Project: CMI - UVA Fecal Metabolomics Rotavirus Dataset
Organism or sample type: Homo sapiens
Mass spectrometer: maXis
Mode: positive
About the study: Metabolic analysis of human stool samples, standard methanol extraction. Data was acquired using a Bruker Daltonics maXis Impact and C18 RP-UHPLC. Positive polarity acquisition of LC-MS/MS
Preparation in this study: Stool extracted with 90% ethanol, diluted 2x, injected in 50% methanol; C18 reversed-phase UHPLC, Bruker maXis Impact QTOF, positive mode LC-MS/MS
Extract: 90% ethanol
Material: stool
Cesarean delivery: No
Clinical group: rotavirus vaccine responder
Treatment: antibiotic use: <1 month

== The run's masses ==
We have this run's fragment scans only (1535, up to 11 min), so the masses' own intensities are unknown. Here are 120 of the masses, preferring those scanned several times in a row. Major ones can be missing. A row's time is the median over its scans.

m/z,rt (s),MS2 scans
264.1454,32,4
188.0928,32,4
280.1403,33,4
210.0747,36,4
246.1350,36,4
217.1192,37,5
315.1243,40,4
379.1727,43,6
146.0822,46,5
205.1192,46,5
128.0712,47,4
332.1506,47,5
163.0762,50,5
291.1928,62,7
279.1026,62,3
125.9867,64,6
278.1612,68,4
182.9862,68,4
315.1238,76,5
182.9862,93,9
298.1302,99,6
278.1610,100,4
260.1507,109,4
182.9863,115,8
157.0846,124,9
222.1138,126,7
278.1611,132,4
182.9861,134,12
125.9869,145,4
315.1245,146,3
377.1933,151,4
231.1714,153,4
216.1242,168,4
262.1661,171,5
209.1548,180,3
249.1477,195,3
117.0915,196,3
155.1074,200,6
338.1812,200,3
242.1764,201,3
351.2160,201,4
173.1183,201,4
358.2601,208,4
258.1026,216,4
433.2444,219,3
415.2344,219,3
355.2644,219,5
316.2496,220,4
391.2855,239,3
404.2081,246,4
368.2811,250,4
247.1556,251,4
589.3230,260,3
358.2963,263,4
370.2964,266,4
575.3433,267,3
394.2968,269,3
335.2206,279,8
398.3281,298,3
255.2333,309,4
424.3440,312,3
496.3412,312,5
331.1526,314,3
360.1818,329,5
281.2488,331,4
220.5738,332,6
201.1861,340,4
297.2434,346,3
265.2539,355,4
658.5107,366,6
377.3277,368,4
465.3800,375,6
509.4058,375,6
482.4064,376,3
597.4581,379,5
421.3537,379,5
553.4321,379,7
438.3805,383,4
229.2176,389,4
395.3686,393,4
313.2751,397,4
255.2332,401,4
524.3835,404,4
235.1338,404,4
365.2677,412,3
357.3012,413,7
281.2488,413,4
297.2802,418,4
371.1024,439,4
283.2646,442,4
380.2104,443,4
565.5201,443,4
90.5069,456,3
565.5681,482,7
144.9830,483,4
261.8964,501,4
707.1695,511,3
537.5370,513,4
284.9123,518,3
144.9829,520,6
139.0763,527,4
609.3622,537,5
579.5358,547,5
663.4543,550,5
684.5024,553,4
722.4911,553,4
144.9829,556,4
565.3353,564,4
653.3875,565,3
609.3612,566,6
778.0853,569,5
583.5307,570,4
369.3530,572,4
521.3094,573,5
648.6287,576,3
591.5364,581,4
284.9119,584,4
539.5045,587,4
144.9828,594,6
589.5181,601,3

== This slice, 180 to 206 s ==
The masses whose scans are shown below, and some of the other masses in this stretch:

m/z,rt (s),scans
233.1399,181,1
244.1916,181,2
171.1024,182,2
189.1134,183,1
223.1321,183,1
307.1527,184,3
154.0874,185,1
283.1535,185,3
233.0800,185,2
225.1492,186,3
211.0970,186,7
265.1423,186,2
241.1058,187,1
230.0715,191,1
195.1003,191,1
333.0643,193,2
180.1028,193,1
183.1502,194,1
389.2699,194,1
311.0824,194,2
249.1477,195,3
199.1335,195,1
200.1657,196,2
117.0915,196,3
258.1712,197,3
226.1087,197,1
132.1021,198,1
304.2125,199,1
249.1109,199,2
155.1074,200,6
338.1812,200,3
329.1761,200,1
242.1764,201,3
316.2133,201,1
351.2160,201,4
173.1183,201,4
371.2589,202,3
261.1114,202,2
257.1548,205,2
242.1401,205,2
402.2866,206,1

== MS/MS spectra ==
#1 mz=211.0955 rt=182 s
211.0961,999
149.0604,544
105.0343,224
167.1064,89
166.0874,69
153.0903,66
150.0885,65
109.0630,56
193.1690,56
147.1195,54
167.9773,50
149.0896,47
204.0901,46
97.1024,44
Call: Ion formula probably C9H16NaO4+. This scan alone may not settle the call.

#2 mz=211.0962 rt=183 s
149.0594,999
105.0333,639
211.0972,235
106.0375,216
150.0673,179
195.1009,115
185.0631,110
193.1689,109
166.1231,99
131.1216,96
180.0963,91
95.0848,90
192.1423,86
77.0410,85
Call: No annotation.

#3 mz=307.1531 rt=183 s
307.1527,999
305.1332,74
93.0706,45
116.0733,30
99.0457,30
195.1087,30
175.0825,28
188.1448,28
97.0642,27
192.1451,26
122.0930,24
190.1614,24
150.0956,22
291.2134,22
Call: Small ions: 93.0706 C7H9+.

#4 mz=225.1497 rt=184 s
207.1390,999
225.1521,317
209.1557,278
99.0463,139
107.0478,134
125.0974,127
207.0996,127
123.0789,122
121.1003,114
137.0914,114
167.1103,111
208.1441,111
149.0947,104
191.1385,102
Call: The ion is C13H21O3+.

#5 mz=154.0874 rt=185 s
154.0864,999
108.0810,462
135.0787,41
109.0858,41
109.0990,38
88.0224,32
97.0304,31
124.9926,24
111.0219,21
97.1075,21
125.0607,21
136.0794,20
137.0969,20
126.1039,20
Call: The ion is C8H12NO2+.
Peak formulas, by exact mass:
  154.0864 C8H12NO2+ (precursor)
  125.0607 C7H9O2+ (loss of CH3N)
  108.0810 C7H10N+ (loss of CH2O2)
Candidates for C8H11NO2 [M+H]+, with the chance of each:
  3-propylidene-Delta1-pyrroline-5-carboxylic acid, CCC=C1C=NC(C(=O)O)C1: 0.14
  not listed: 0.86

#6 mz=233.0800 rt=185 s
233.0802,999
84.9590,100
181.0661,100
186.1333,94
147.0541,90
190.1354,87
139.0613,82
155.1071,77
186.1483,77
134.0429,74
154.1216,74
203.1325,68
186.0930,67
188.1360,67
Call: Ion formula probably C11H14NaO4+. This scan alone may not settle the call.

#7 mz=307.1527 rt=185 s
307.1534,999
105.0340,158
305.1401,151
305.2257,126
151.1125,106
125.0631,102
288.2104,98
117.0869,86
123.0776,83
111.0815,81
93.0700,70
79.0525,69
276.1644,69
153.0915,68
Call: Ion formula probably C15H24NaO5+.

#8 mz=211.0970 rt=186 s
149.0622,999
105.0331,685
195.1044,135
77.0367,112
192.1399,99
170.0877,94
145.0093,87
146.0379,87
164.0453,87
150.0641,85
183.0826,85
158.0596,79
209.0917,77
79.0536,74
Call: The ion is C11H15O4+. This scan alone may not settle the call. Much of the strong signal is not assigned to this ion.

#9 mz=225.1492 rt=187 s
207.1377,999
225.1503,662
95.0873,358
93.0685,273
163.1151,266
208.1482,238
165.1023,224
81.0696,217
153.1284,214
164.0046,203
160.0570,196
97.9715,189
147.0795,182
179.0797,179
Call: The ion is C13H21O3+.

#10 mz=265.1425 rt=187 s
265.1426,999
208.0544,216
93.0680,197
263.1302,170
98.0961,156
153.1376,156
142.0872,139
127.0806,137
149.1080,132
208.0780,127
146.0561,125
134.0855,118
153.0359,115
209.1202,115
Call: Ion formula probably C13H22NaO4+. Another ion of the same compound would help confirm this.

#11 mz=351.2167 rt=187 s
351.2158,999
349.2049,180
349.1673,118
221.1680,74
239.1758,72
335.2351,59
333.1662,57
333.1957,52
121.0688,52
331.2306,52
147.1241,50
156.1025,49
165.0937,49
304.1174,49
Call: Ion formula probably C18H32NaO5+. This scan alone may not settle the call.

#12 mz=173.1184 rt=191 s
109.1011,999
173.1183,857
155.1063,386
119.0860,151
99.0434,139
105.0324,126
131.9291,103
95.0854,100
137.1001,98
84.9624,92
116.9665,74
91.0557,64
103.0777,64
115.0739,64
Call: Ion formula probably C9H17O3+.
Peak formulas, by exact mass:
  173.1183 C9H17O3+ (precursor)
  155.1063 C9H15O2+ (loss of H2O)
  119.0860 C9H11+ (loss of 3 H2O)
  109.1011 C8H13+ (loss of CH2O2 + H2O)
  99.0434 C5H7O2+ (loss of C4H10O)
  95.0854 C7H11+ (loss of C2H6O3)
Candidates for C9H16O3 [M+H]+, with the chance of each:
  Hexacyclonate, O=C(O)CC1(CO)CCCCC1: 0.07
  5-(hydroxymethyl)-3-methyl-3-propyloxolan-2-one, CCCC1(C)CC(CO)OC1=O: 0.04
  5-hydroxy-2,6-dimethylhept-2-enoic acid, CC(=CCC(O)C(C)C)C(=O)O: 0.04
  not listed: 0.85

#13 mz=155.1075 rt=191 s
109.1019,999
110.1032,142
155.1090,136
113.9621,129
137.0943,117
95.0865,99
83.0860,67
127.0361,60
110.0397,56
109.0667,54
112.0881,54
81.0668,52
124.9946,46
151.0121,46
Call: Likely formula C9H14O2 ([M+H]+, ion C9H15O2+).
Peak formulas, by exact mass:
  155.1090 C9H15O2+ (precursor)
  109.1019 C8H13+ (loss of CH2O2)
  95.0865 C7H11+ (loss of C2H4O2)
  83.0860 C6H11+ (loss of C3H4O2)

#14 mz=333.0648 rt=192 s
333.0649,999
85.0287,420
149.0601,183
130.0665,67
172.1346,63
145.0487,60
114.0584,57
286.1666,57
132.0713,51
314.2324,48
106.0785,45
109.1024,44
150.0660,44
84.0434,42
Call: [M+Na]+ of C12H14N4O4S; best candidate, uncertain: Sulfadimethoxine, COc1cc(NS(=O)(=O)c2ccc(N)cc2)nc(OC)n1. Likely class: Benzene and substituted derivatives. Another ion of the same compound would help confirm this.
Peak formulas, by exact mass:
  333.0649 C12H14N4NaO4S+ (precursor)
  149.0601 C9H9O2+
  145.0487 C5H6N4Na+
  130.0665 C9H8N+
  109.1024 C8H13+
  106.0785 C8H10+•
  85.0287 C4H5O2+

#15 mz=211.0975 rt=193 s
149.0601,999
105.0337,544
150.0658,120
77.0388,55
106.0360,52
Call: [M+H]+ of C11H14O4; best candidate, uncertain: 2-(2-Hydroxyethoxy)ethyl benzoate, O=C(OCCOCCO)c1ccccc1. Likely class: Benzene and substituted derivatives. This scan alone may not settle the call.
Peak formulas, by exact mass:
  149.0601 C9H9O2+ (loss of C2H6O2)
  105.0337 C7H5O+
  77.0388 C6H5+
Candidates for C11H14O4 [M+H]+, with the chance of each:
  2-(2-Hydroxyethoxy)ethyl benzoate, O=C(OCCOCCO)c1ccccc1: 0.60
  not listed: 0.40

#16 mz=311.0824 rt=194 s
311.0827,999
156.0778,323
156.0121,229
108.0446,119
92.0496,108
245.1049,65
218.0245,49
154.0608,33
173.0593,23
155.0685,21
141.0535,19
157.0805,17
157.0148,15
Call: Appears at about the same time as scan 14, and the two masses fit one molecule, C12H14N4O4S, as [M+Na]+ there and [M+H]+ here. Sulfadimethoxine, C12H14N4O4S, [M+H]+, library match (level 2). SMILES c1(OC)nc(NS(=O)(=O)c2ccc(N)cc2)cc(OC)n1 Could also be Sulfadoxine (COc1ncnc(NS(=O)(=O)c2ccc(N)cc2)c1OC). Class: Benzene and substituted derivatives.
Peak formulas, by exact mass:
  311.0827 C12H15N4O4S+ (precursor)
  245.1049 C12H13N4O2+ (loss of H2O2S)
  218.0245 C6H8N3O4S+ (loss of C6H7N)
  156.0778 C6H10N3O2+
  156.0121 C6H6NO2S+
  154.0608 C6H8N3O2+
  108.0446 C6H6NO+
  92.0496 C6H6N+

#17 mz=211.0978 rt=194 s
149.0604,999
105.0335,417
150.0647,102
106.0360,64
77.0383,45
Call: [M+H]+ of C11H14O4; best candidate, uncertain: 2-(2-Hydroxyethoxy)ethyl benzoate, O=C(OCCOCCO)c1ccccc1. Likely class: Benzene and substituted derivatives. This scan alone may not settle the call.
Peak formulas, by exact mass:
  149.0604 C9H9O2+ (loss of C2H6O2)
  105.0335 C7H5O+
  77.0383 C6H5+
Candidates for C11H14O4 [M+H]+, with the chance of each:
  2-(2-Hydroxyethoxy)ethyl benzoate, O=C(OCCOCCO)c1ccccc1: 0.59
  not listed: 0.41

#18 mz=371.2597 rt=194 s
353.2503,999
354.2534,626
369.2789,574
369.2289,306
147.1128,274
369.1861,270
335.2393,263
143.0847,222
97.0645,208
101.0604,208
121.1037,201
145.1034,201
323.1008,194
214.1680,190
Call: The ion is C24H35O3+. Much of the strong signal is not assigned to this ion.

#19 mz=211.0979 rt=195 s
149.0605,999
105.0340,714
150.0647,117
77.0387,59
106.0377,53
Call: Likely 2-(2-Hydroxyethoxy)ethyl benzoate, O=C(OCCOCCO)c1ccccc1 (C11H14O4, [M+H]+). Likely class: Benzene and substituted derivatives.
Peak formulas, by exact mass:
  149.0605 C9H9O2+ (loss of C2H6O2)
  105.0340 C7H5O+ benzoyl
  77.0387 C6H5+ phenyl
Candidates for C11H14O4 [M+H]+, with the chance of each:
  2-(2-Hydroxyethoxy)ethyl benzoate, O=C(OCCOCCO)c1ccccc1: 0.75
  not listed: 0.25

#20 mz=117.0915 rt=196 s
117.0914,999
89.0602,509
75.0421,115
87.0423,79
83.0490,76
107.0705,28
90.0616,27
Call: Likely formula C6H12O2 ([M+H]+, ion C6H13O2+). This scan alone may not settle the call.
Peak formulas, by exact mass:
  117.0914 C6H13O2+ (precursor)
  89.0602 C4H9O2+ (loss of C2H4)
  83.0490 C5H7O+
Candidates for C6H12O2 [M+H]+, with the chance of each:
  Methyl pentanoate, CCCCC(=O)OC: 0.43
  Butyl acetate, CCCCOC(C)=O: 0.13
  3-methyl-3-propyldioxetane, CCCC1(C)COO1: 0.04
  not listed: 0.40

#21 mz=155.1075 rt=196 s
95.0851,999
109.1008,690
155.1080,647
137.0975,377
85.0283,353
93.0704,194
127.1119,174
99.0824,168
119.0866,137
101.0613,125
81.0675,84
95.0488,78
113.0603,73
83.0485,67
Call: Likely formula C9H14O2 ([M+H]+, ion C9H15O2+). Likely class: Lactones. This scan alone may not settle the call.
Peak formulas, by exact mass:
  155.1080 C9H15O2+ (precursor)
  137.0975 C9H13O+ (loss of H2O)
  127.1119 C8H15O+ (loss of CO)
  119.0866 C9H11+ (loss of 2 H2O)
  113.0603 C6H9O2+ (loss of C3H6)
  109.1008 C8H13+ (loss of CH2O2)
  95.0851 C7H11+ (loss of C2H4O2)
  95.0488 C6H7O+ (loss of C3H8O)
  93.0704 C7H9+ (loss of C2H6O2)
  85.0283 C4H5O2+ (loss of C5H10)
  83.0485 C5H7O+ (loss of C4H8O)
Candidates for C9H14O2 [M+H]+, with the chance of each:
  Octahydrocoumarin, trans-(-)-, O=C1CCC2CCCCC2O1: 0.30
  5-pent-1-enyloxolan-2-one, CCCC=CC1CCC(=O)O1: 0.16
  5-(3-methylbut-1-enyl)oxolan-2-one, CC(C)C=CC1CCC(=O)O1: 0.04
  5-(2,2-dimethylcyclopropyl)oxolan-2-one, CC1(C)CC1C1CCC(=O)O1: 0.03
  not listed: 0.47

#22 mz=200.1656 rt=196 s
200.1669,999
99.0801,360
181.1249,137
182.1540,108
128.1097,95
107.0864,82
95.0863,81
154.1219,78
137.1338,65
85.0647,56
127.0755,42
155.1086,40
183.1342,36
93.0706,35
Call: Mass differences fit H2O to 182.1540, C2H7N to 155.1086. Small ions: 127.0755 C7H11O2+, 95.0863 C7H11+.

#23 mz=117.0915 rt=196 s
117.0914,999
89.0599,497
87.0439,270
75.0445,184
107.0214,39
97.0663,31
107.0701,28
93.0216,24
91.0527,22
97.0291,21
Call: Likely formula C6H12O2 ([M+H]+, ion C6H13O2+). This scan alone may not settle the call.
Peak formulas, by exact mass:
  117.0914 C6H13O2+ (precursor)
  89.0599 C4H9O2+ (loss of C2H4)
  87.0439 C4H7O2+ (loss of C2H6)
  75.0445 C3H7O2+ (loss of C3H6)
Candidates for C6H12O2 [M+H]+, with the chance of each:
  2-Methylvaleric Acid, CCCC(C)C(=O)O: 0.14
  2-ethylbutyric acid, CCC(CC)C(=O)O: 0.12
  hexanoate, CCCCCC(=O)O: 0.10
  2,2-dimethylbutyric acid, CCC(C)(C)C(=O)O: 0.09
  Butyl acetate, CCCCOC(C)=O: 0.08
  not listed: 0.47

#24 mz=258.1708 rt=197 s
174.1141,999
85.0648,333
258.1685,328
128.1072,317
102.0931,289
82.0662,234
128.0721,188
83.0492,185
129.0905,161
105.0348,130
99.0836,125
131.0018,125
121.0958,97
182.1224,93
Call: Ion formula probably C13H24NO4+.
Peak formulas, by exact mass:
  258.1685 C13H24NO4+ (precursor)
  174.1141 C8H16NO3+ (loss of C5H8O)
  129.0905 C7H13O2+
  128.1072 C7H14NO+
  128.0721 C6H10NO2+
  105.0348 C7H5O+
  85.0648 C5H9O+
  83.0492 C5H7O+
  82.0662 C5H8N+
Candidates for C13H23NO4 [M+H]+, with the chance of each:
  CC(OCC1CCCO1)C(=O)N1CCCC1CO: 0.12
  not listed: 0.88

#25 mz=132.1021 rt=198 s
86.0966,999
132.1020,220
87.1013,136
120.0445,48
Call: [M+H]+ of C6H13NO2; a weak lead is Leucine, CC(C)CC(N)C(=O)O or something close to it. Likely class: Carboxylic acids and derivatives. This scan alone may not settle the call.
Peak formulas, by exact mass:
  132.1020 C6H14NO2+ (precursor)
  86.0966 C5H12N+ (loss of CH2O2)

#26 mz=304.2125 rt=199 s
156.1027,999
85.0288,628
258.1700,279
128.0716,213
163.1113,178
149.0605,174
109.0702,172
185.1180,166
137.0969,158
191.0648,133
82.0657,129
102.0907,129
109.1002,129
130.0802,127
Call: Ion formula probably C15H30NO5+. This scan alone may not settle the call.
Peak formulas, by exact mass:
  258.1700 C13H24NO4+ (loss of C2H6O)
  185.1180 C10H17O3+
  156.1027 C8H14NO2+
  149.0605 C9H9O2+
  137.0969 C9H13O+
  128.0716 C6H10NO2+
  85.0288 C4H5O2+
  82.0657 C5H8N+

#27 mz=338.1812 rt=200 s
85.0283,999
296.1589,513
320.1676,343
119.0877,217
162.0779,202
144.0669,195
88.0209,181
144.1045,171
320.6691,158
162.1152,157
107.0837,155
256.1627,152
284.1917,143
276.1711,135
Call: Small ions: 162.0779 C7H8N5+, 85.0283 C4H5O2+.

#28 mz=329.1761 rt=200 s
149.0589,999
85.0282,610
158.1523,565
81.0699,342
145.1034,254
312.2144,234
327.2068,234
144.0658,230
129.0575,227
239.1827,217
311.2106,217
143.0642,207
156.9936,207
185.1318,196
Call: Ion formula probably C20H25O4+. Much of the strong signal is not assigned to this ion.

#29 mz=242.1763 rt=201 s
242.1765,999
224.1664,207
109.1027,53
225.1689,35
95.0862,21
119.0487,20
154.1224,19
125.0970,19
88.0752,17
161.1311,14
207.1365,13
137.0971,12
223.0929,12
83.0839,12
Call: The ion is C13H24NO3+. This scan alone may not settle the call.

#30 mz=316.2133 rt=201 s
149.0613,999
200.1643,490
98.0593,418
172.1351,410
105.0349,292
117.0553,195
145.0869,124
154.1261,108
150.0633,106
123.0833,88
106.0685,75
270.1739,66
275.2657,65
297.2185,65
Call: Ion formula probably C16H30NO5+.

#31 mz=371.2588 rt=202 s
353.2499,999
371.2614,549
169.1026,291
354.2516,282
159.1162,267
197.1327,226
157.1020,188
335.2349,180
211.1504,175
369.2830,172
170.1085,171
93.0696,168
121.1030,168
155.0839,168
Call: Ion formula probably C24H35O3+.

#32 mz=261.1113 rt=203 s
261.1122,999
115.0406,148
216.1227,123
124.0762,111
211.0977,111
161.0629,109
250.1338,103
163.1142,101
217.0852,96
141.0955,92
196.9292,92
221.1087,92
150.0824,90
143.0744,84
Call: Ion formula probably C13H18NaO4+. Another ion of the same compound would help confirm this.

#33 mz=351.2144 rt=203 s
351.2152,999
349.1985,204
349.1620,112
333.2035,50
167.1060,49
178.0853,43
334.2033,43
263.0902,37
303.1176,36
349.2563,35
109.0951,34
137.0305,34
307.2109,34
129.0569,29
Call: Ion formula probably C18H32NaO5+. This scan alone may not settle the call.

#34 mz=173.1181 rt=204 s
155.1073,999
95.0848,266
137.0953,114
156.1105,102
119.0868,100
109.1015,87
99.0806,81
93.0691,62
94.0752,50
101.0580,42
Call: Likely formula C9H16O3 ([M+H]+, ion C9H17O3+). This scan alone may not settle the call.
Peak formulas, by exact mass:
  155.1073 C9H15O2+ (loss of H2O)
  119.0868 C9H11+ (loss of 3 H2O)
  109.1015 C8H13+ (loss of CH2O2 + H2O)
  99.0806 C6H11O+ (loss of C3H6O2)

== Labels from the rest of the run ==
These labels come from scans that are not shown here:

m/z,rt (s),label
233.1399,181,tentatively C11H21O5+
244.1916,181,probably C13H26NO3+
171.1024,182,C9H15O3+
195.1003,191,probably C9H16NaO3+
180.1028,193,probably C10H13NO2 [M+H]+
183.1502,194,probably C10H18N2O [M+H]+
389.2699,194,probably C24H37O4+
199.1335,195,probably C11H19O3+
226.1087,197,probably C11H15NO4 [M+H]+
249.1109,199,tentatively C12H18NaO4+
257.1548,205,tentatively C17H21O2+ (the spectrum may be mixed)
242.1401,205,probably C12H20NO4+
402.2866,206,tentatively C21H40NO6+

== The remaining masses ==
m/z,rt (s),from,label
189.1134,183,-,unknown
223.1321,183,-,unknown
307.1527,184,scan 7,tentatively C15H24NaO5+
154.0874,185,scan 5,C8H12NO2+
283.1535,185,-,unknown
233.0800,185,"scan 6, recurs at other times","tentatively C11H14NaO4+ (perhaps background, or a peak's tail)"
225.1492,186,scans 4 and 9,probably C13H21O3+
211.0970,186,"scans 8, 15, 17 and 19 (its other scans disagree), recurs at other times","likely 2-(2-Hydroxyethoxy)ethyl benzoate, C11H14O4 [M+H]+, usually a lab contaminant (perhaps background, or a peak's tail)"
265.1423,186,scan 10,tentatively C13H22NaO4+
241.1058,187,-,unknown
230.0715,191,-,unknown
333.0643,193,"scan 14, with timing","probably [M+Na]+ of the molecule that gives 311.0824 (putatively Sulfadimethoxine or an isomer), often an added standard"
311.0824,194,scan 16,"putatively Sulfadimethoxine or an isomer, C12H14N4O4S [M+H]+, often an added standard"
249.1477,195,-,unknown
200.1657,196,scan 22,unknown
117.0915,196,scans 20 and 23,probably C6H12O2 [M+H]+
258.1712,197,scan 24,tentatively C13H24NO4+
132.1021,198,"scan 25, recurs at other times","tentatively Leucine or an isomer, C6H13NO2 [M+H]+ (perhaps background, or a peak's tail)"
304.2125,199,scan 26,tentatively C15H30NO5+
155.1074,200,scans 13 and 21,probably C9H14O2 [M+H]+
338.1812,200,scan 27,unknown
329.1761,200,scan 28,tentatively C20H25O4+ (the spectrum may be mixed)
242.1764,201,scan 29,probably C13H24NO3+
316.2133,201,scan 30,tentatively C16H30NO5+
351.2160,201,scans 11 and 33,tentatively C18H32NaO5+
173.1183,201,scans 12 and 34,probably C9H16O3 [M+H]+
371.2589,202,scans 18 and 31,probably C24H35O3+ (the spectrum may be mixed)
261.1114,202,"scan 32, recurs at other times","tentatively C13H18NaO4+ (perhaps background, or a peak's tail)"

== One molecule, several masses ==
- At 194 s, 2 masses probably come from one molecule, putatively Sulfadimethoxine or an isomer (C12H14N4O4S), often an added standard: 311.0824 [M+H]+ and 333.0643 [M+Na]+.